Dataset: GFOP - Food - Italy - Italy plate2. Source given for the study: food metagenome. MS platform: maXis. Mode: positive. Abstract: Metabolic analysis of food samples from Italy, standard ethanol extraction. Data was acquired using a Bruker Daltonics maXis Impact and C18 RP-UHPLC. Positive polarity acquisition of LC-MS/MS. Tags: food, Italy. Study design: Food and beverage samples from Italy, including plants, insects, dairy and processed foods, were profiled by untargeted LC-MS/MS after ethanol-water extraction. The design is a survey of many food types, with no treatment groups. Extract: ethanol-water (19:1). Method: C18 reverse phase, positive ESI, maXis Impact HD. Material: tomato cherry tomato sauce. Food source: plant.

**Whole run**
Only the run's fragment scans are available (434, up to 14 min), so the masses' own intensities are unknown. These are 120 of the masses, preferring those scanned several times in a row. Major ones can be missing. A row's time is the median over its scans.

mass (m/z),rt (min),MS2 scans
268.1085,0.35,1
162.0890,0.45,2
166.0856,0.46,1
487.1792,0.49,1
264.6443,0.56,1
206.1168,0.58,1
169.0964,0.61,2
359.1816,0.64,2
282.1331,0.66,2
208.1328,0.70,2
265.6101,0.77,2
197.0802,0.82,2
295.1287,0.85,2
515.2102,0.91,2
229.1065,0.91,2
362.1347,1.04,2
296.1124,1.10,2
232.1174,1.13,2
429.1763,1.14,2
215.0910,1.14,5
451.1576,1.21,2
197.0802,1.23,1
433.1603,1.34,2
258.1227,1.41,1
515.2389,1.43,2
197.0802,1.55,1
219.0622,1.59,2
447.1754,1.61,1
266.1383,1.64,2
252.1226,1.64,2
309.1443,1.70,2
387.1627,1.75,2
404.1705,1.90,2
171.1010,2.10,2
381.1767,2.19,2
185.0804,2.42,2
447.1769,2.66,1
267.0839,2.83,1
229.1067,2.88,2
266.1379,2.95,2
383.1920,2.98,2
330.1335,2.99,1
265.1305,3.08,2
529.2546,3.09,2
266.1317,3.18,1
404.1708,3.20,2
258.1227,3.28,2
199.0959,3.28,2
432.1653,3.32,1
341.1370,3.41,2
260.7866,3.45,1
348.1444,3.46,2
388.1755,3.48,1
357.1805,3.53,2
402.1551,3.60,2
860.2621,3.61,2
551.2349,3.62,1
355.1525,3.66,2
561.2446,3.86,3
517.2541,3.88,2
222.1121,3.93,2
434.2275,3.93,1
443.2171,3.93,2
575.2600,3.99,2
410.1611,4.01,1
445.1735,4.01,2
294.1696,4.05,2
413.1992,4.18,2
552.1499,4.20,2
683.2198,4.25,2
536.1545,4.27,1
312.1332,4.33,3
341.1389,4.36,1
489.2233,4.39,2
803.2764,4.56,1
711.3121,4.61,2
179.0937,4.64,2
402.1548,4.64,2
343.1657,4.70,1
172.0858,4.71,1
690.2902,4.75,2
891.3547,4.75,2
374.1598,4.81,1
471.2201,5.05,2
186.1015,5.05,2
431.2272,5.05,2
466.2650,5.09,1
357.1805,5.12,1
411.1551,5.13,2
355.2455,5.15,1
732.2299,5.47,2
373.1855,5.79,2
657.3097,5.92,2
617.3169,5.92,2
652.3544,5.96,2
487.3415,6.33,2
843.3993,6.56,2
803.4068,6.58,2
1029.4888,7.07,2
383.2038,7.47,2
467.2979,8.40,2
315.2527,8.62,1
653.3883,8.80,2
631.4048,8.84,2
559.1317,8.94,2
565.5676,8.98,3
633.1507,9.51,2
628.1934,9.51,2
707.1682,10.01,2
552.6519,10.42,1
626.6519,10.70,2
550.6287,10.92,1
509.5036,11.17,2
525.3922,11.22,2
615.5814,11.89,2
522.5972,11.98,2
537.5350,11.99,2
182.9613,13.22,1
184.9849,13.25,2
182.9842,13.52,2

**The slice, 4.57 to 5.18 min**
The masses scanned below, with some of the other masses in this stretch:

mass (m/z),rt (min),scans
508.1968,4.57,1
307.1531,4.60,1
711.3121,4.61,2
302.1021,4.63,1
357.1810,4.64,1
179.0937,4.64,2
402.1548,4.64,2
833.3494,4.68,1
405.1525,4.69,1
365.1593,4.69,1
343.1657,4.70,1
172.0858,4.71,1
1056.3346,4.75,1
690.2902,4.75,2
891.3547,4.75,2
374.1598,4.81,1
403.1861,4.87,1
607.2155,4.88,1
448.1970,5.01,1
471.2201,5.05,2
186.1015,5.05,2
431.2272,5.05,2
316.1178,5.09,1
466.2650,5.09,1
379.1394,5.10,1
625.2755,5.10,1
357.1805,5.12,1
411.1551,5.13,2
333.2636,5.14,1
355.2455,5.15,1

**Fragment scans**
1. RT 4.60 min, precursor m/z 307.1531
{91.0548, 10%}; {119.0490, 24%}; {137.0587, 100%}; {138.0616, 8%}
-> Ion C17H23O5+, likely [M+H]+ of C17H22O5; structure open. Likely class: Phenols.
Peaks:
119.0490: C8H7O+
91.0548: C7H7+

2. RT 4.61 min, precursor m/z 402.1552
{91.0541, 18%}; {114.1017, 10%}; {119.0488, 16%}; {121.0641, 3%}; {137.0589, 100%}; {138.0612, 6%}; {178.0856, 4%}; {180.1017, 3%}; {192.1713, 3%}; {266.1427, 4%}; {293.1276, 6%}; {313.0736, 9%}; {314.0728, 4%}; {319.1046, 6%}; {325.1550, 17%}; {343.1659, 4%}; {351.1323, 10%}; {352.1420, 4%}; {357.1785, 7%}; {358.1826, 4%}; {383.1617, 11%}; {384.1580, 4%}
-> Best ion formula, uncertain: C21H24NO7+.
Peaks:
178.0856: C10H12NO2+
119.0488: C8H7O+
91.0541: C7H7+

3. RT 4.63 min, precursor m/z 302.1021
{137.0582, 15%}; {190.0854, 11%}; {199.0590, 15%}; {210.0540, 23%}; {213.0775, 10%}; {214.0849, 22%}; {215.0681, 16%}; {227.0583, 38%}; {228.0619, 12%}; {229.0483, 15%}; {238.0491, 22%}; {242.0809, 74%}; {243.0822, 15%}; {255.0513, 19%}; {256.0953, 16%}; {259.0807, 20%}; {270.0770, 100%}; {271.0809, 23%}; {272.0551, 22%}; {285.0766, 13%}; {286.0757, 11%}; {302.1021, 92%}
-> Ion C16H16NO5+, likely [M+H]+ of C16H15NO5; structure open.
Peaks:
302.1021: C16H16NO5+ precursor
272.0551: C14H10NO5+
256.0953: C15H14NO3+
255.0513: C14H9NO4+•
242.0809: C14H12NO3+
238.0491: C14H8NO3+
229.0483: C13H9O4+
215.0681: C13H11O3+
214.0849: C13H12NO2+
213.0775: C13H11NO2+•
210.0540: C13H8NO2+
199.0590: C9H11O5+
190.0854: C11H12NO2+

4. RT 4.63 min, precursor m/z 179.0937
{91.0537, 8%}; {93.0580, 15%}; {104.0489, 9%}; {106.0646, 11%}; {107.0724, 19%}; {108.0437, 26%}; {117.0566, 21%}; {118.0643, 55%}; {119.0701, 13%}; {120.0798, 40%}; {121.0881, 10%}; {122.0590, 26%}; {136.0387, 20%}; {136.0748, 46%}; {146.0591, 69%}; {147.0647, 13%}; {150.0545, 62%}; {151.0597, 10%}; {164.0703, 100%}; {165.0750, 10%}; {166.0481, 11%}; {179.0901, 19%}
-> Low-mass fragments fit 120.0798 C8H10N+, 118.0643 C8H8N+, 106.0646 C7H8N+, 104.0489 C7H6N+. Commonly read as 120.0798 (phenylalanine immonium), though other structures fit.

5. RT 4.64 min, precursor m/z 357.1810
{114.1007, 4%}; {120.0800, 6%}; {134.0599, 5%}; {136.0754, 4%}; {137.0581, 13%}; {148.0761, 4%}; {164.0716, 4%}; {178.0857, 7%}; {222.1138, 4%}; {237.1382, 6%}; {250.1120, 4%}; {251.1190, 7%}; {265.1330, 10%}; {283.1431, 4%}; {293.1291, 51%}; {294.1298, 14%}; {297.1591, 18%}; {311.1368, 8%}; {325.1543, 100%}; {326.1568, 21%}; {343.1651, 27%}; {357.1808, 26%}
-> Ion C20H25N2O4+, likely [M+H]+ of C20H24N2O4; structure open.
Candidates for C20H24N2O4 [M+H]+, with the chance of each:
COC(=O)c1cncc(CCC(C)c2cncc(C(=O)OC)c2C)c1C (24%)
something else (76%)
Peaks:
357.1808: C20H25N2O4+ precursor
343.1651: C19H23N2O4+
325.1543: C19H21N2O3+
311.1368: C18H19N2O3+
297.1591: C18H21N2O2+
293.1291: C18H17N2O2+
265.1330: C17H17N2O+
237.1382: C16H17N2+
178.0857: C10H12NO2+
148.0761: C9H10NO+
134.0599: C8H8NO+
120.0800: C8H10N+

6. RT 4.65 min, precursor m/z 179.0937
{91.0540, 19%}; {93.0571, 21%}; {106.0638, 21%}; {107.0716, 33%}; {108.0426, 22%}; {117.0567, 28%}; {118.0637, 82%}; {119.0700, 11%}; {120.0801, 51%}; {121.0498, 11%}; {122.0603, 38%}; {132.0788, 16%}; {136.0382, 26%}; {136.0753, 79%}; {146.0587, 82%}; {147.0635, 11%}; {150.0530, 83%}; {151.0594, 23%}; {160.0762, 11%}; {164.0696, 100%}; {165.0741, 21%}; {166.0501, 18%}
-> Low-mass fragments fit 122.0603 C7H8NO+, 120.0801 C8H10N+. Commonly read as 120.0801 (phenylalanine immonium), though other structures fit. Ranked ion formulas (unconfirmed): C8H11N4O+, score 0.24.

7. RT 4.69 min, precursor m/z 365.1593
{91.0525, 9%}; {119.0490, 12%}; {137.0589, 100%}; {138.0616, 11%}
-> Ion C19H25O7+, likely [M+H]+ of C19H24O7; structure open. Likely class: Phenols.
Peaks:
119.0490: C8H7O+

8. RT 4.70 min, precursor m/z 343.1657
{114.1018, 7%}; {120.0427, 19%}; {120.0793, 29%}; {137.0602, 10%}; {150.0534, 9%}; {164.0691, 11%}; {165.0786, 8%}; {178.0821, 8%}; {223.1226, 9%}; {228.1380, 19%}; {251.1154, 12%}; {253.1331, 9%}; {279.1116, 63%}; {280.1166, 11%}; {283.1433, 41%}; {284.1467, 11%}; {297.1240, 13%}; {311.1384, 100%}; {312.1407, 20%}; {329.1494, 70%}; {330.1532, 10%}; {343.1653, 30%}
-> Ion C19H23N2O4+, likely [M+H]+ of C19H22N2O4; structure open.
Peaks:
343.1653: C19H23N2O4+ precursor
329.1494: C18H21N2O4+
311.1384: C18H19N2O3+
297.1240: C17H17N2O3+
283.1433: C17H19N2O2+
279.1116: C17H15N2O2+
253.1331: C16H17N2O+
251.1154: C16H15N2O+
228.1380: C15H18NO+
223.1226: C15H15N2+
150.0534: C8H8NO2+
120.0793: C8H10N+

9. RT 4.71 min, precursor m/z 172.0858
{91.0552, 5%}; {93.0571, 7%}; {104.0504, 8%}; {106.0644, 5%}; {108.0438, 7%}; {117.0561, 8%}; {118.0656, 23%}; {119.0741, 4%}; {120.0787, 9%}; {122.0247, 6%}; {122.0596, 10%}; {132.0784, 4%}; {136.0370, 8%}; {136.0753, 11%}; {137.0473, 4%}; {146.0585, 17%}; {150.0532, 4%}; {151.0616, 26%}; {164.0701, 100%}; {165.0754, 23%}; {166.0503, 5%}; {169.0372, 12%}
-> Low-mass fragments fit 118.0656 C8H8N+, 106.0644 C7H8N+.

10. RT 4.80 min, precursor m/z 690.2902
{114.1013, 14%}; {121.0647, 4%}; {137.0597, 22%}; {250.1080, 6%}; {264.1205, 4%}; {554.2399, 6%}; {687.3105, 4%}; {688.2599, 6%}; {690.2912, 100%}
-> Best ion formula, uncertain: C37H41N5NaO7+.
Peaks:
690.2912: C37H41N5NaO7+ precursor
250.1080: C14H12N5+
121.0647: C8H9O+
114.1013: C5H12N3+

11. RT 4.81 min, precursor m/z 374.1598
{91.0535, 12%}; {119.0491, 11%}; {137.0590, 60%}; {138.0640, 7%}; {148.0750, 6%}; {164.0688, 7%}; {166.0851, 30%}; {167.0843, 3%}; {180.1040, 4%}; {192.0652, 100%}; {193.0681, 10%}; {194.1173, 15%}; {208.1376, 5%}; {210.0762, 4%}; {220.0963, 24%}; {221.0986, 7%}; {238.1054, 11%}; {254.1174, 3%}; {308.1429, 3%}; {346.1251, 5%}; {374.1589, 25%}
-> Ion C20H24NO6+, likely [M+H]+ of C20H23NO6; structure open.
Peaks:
374.1589: C20H24NO6+ precursor
346.1251: C18H20NO6+
238.1054: C12H16NO4+
220.0963: C12H14NO3+
210.0762: C10H12NO4+
194.1173: C11H16NO2+
192.0652: C10H10NO3+
166.0851: C9H12NO2+
148.0750: C9H10NO+
119.0491: C8H7O+
91.0535: C7H7+

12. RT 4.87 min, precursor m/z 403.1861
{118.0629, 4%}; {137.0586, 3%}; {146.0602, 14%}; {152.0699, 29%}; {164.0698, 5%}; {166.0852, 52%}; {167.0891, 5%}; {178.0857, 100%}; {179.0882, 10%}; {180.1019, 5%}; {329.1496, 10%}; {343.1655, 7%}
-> Best ion formula, uncertain: C21H27N2O6+.
Candidates for C21H26N2O6 [M+H]+, with the chance of each:
COC(=O)CCc1c(Cc2[nH]c(C=O)c(C)c2CCC(=O)OC)[nH]c(C=O)c1C (12%)
something else (88%)
Peaks:
343.1655: C19H23N2O4+
329.1496: C18H21N2O4+
180.1019: C10H14NO2+
178.0857: C10H12NO2+
166.0852: C9H12NO2+
152.0699: C8H10NO2+
146.0602: C9H8NO+

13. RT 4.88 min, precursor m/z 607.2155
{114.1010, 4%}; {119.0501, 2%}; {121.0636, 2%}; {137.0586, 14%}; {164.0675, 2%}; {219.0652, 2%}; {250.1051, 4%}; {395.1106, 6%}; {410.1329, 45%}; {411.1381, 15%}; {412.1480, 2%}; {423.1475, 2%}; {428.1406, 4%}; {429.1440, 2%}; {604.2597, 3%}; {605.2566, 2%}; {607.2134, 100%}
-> Ion C31H36NaO11+, likely [M+Na]+ of C31H36O11; structure open.
Candidates for C31H36O11 [M+Na]+, with the chance of each:
buddlenol B, COc1cc(C(O)C(CO)Oc2c(OC)cc(C3Oc4c(OC)cc(C=CCO)cc4C3CO)cc2OC)ccc1O (25%)
Hedyotol C, COc1cc(C(O)C(CO)Oc2c(OC)cc(C3OCC4C(c5ccc(O)c(OC)c5)OCC34)cc2OC)ccc1O (23%)
something else (52%)
Peaks:
607.2134: C31H36NaO11+ precursor
219.0652: C12H11O4+

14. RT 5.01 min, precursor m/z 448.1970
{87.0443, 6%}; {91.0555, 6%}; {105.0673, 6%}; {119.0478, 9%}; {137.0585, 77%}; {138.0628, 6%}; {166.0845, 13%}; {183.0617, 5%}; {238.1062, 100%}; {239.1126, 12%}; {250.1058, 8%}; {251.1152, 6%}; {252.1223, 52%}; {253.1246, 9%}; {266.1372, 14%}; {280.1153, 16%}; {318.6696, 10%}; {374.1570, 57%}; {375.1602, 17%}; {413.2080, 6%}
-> Best ion formula, uncertain: C23H30NO8+.
Peaks:
374.1570: C20H24NO6+
280.1153: C14H18NO5+
266.1372: C14H20NO4+
252.1223: C13H18NO4+
250.1058: C13H16NO4+
239.1126: C9H19O7+
238.1062: C12H16NO4+
166.0845: C9H12NO2+
119.0478: C8H7O+
87.0443: C4H7O2+

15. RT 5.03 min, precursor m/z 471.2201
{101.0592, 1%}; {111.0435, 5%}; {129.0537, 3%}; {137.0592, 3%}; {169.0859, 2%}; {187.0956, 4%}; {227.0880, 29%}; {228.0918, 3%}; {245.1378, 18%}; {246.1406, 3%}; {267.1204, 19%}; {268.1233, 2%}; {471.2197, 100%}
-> Ion C21H36NaO10+, likely [M+Na]+ of C21H36O10; structure open.
Peaks:
471.2197: C21H36NaO10+ precursor
245.1378: C12H21O5+
227.0880: C9H16NaO5+
187.0956: C9H15O4+
169.0859: C9H13O3+
129.0537: C6H9O3+
111.0435: C6H7O2+

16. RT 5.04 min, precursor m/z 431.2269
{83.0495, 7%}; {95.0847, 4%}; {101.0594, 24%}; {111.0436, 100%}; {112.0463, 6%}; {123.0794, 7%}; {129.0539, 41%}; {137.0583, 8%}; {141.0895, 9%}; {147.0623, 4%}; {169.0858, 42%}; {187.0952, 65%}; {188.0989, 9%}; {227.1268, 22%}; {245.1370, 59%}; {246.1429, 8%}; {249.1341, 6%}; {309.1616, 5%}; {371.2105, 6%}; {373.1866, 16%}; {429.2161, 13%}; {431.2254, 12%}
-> Elutes with scan 15, and together they fit one molecule, C21H36O10, as [M+Na]+ there and [M+H-H2O]+ here. So this ion is probably C21H35O9+.
Peaks:
431.2254: C21H35O9+ precursor
245.1370: C12H21O5+
227.1268: C12H19O4+
187.0952: C9H15O4+
169.0858: C9H13O3+
141.0895: C8H13O2+
129.0539: C6H9O3+
123.0794: C8H11O+
111.0436: C6H7O2+
101.0594: C5H9O2+
95.0847: C7H11+
83.0495: C5H7O+

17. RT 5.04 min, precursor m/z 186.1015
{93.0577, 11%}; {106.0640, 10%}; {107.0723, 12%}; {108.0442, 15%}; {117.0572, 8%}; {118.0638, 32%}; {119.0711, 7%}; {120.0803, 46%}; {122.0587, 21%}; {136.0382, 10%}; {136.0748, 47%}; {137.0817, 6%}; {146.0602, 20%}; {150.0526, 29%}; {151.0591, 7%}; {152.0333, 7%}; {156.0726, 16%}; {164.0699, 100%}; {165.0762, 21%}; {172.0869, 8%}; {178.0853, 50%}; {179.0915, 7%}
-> Low-mass fragments fit 120.0803 C8H10N+, 118.0638 C8H8N+, 106.0640 C7H8N+. Commonly read as 120.0803 (phenylalanine immonium), though other structures fit.

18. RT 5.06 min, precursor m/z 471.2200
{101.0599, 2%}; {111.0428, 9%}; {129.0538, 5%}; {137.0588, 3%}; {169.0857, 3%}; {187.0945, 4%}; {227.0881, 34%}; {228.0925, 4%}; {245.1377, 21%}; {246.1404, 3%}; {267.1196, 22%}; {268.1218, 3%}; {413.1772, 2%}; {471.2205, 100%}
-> Ion C21H36NaO10+, likely [M+Na]+ of C21H36O10; structure open.
Peaks:
471.2205: C21H36NaO10+ precursor
267.1196: C12H20NaO5+
245.1377: C12H21O5+
227.0881: C9H16NaO5+
187.0945: C9H15O4+
169.0857: C9H13O3+
129.0538: C6H9O3+
111.0428: C6H7O2+
101.0599: C5H9O2+

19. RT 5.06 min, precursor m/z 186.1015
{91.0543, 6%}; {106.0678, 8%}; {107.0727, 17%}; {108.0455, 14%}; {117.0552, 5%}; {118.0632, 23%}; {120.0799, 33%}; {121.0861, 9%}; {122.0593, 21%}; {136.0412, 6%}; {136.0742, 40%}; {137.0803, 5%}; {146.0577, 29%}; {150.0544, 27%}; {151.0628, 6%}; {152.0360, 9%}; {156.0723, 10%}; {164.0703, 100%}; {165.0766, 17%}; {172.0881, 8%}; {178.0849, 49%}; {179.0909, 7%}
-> Low-mass fragments fit 91.0543 C7H7+.

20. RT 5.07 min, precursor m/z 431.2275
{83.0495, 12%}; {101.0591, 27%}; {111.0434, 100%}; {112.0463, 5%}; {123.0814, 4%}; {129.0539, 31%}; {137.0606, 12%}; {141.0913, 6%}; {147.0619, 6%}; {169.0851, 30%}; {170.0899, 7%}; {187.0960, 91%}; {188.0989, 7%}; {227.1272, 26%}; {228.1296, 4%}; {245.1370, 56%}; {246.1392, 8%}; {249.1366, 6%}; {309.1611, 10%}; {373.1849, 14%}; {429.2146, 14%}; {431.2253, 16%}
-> Elutes with scan 15, and the two masses fit one molecule, C21H36O10, as [M+Na]+ there and [M+H-H2O]+ here. That would make the ion C21H35O9+.
Peaks:
431.2253: C21H35O9+ precursor
373.1849: C18H29O8+
245.1370: C12H21O5+
227.1272: C12H19O4+
187.0960: C9H15O4+
169.0851: C9H13O3+
141.0913: C8H13O2+
129.0539: C6H9O3+
111.0434: C6H7O2+
101.0591: C5H9O2+
83.0495: C5H7O+

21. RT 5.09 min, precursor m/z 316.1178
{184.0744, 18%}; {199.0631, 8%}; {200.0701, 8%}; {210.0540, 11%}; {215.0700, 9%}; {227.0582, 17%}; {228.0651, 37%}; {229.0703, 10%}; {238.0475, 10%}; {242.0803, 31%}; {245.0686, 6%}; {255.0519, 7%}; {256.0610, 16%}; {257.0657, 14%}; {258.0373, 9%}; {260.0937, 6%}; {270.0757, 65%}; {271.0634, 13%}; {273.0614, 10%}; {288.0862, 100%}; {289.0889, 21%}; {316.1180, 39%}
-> Ion C17H18NO5+, likely [M+H]+ of C17H17NO5; structure open.
Peaks:
316.1180: C17H18NO5+ precursor
288.0862: C15H14NO5+
270.0757: C15H12NO4+
258.0373: C13H8NO5+
257.0657: C14H11NO4+•
242.0803: C14H12NO3+
238.0475: C14H8NO3+
228.0651: C13H10NO3+
215.0700: C13H11O3+
210.0540: C13H8NO2+
200.0701: C12H10NO2+

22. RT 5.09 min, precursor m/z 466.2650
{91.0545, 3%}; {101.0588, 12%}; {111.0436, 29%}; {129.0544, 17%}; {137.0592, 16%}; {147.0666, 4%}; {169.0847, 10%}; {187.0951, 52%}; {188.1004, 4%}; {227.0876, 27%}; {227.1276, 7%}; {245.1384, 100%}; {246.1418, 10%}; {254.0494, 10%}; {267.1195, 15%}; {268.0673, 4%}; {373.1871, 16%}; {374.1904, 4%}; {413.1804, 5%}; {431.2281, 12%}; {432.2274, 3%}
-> Comes out with scan 15, and the two masses fit one molecule, C21H36O10, as [M+Na]+ there and [M+NH4]+ here. The ion is then C21H40NO10+.
Peaks:
431.2281: C21H35O9+
254.0494: C7H12NO9+
245.1384: C12H21O5+
227.1276: C12H19O4+
187.0951: C9H15O4+
169.0847: C9H13O3+
129.0544: C6H9O3+
111.0436: C6H7O2+
101.0588: C5H9O2+

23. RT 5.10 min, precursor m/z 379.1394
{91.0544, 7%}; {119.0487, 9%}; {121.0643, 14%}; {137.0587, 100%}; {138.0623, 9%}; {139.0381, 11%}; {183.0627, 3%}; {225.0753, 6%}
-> Ion C19H23O8+, likely [M+H]+ of C19H22O8; structure open.
Peaks:
225.0753: C11H13O5+
139.0381: C7H7O3+
121.0643: C8H9O+
119.0487: C8H7O+
91.0544: C7H7+

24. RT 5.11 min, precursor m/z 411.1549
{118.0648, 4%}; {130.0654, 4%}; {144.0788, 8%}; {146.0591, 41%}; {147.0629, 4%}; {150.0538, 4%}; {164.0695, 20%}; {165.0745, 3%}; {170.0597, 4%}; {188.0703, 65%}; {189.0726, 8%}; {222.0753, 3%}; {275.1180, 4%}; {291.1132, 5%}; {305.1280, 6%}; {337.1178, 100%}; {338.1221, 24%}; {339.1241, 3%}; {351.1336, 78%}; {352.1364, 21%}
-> The ion is C22H23N2O6+.
Peaks:
351.1336: C20H19N2O4+
337.1178: C19H17N2O4+
305.1280: C19H17N2O2+
291.1132: C18H15N2O2+
188.0703: C11H10NO2+
150.0538: C8H8NO2+
146.0591: C9H8NO+
130.0654: C9H8N+

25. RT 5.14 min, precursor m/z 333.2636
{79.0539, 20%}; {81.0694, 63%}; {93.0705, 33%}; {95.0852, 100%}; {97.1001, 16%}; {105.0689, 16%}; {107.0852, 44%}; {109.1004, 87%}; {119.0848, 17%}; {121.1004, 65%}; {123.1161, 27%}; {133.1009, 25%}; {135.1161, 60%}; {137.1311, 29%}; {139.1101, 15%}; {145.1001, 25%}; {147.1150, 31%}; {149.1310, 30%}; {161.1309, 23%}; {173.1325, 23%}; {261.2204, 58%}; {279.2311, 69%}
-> Ion C18H37O5+, likely [M+H]+ of C18H36O5; structure open.
Peaks:
279.2311: C18H31O2+
261.2204: C18H29O+
173.1325: C13H17+
161.1309: C12H17+
149.1310: C11H17+
145.1001: C11H13+
139.1101: C9H15O+
137.1311: C10H17+
135.1161: C10H15+
133.1009: C10H13+
123.1161: C9H15+
121.1004: C9H13+
119.0848: C9H11+
109.1004: C8H13+
107.0852: C8H11+
105.0689: C8H9+
97.1001: C7H13+
95.0852: C7H11+
93.0705: C7H9+
81.0694: C6H9+
79.0539: C6H7+

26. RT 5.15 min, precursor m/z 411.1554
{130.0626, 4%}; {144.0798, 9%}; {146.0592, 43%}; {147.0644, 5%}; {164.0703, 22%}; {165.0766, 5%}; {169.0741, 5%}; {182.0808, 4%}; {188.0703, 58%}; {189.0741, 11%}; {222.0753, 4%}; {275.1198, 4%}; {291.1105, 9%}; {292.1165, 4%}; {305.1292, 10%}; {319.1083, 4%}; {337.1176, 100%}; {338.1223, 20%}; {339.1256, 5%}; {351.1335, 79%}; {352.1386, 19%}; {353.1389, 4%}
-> The ion is C22H23N2O6+.
Peaks:
351.1335: C20H19N2O4+
337.1176: C19H17N2O4+
291.1105: C18H15N2O2+
222.0753: C11H12NO4+
188.0703: C11H10NO2+
146.0592: C9H8NO+
144.0798: C10H10N+

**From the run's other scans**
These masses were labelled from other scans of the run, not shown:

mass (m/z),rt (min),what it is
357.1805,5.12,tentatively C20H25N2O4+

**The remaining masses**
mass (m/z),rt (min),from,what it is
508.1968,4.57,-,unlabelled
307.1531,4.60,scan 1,probably C17H22O5 [M+H]+
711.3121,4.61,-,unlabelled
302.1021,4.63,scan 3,probably C16H15NO5 [M+H]+
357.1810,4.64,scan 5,probably C20H24N2O4 [M+H]+
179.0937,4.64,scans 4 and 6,unlabelled
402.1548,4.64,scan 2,tentatively C21H24NO7+
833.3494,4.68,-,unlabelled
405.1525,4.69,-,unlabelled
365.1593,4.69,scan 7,probably C19H24O7 [M+H]+
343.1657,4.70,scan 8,probably C19H22N2O4 [M+H]+
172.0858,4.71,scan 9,unlabelled
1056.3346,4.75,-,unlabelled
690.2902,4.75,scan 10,tentatively C37H41N5NaO7+
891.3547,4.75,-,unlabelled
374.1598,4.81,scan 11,probably C20H23NO6 [M+H]+
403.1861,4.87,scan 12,tentatively C21H27N2O6+
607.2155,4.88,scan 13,probably C31H36O11 [M+Na]+
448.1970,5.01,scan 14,tentatively C23H30NO8+
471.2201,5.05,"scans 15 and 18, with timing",probably [M+Na]+ of the molecule that gives 466.2650 (C21H36O10)
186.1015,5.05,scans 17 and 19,unlabelled
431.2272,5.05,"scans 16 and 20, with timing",probably [M+H-H2O]+ of the molecule that gives 466.2650 (C21H36O10)
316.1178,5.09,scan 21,probably C17H17NO5 [M+H]+
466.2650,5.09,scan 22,probably C21H36O10 [M+NH4]+
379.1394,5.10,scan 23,probably C19H22O8 [M+H]+
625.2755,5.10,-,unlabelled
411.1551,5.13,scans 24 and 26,C22H23N2O6+
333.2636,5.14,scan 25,probably C18H36O5 [M+H]+
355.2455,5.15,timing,probably [M+Na]+ of the molecule that gives 333.2636 (C18H36O5)

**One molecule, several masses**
- At 5.09 min, 3 masses probably come from one molecule, C21H36O10: 466.2650 [M+NH4]+, 471.2201 [M+Na]+ and 431.2272 [M+H-H2O]+.
- At 5.14 min, 2 masses probably come from one molecule, C18H36O5: 333.2636 [M+H]+ and 355.2455 [M+Na]+.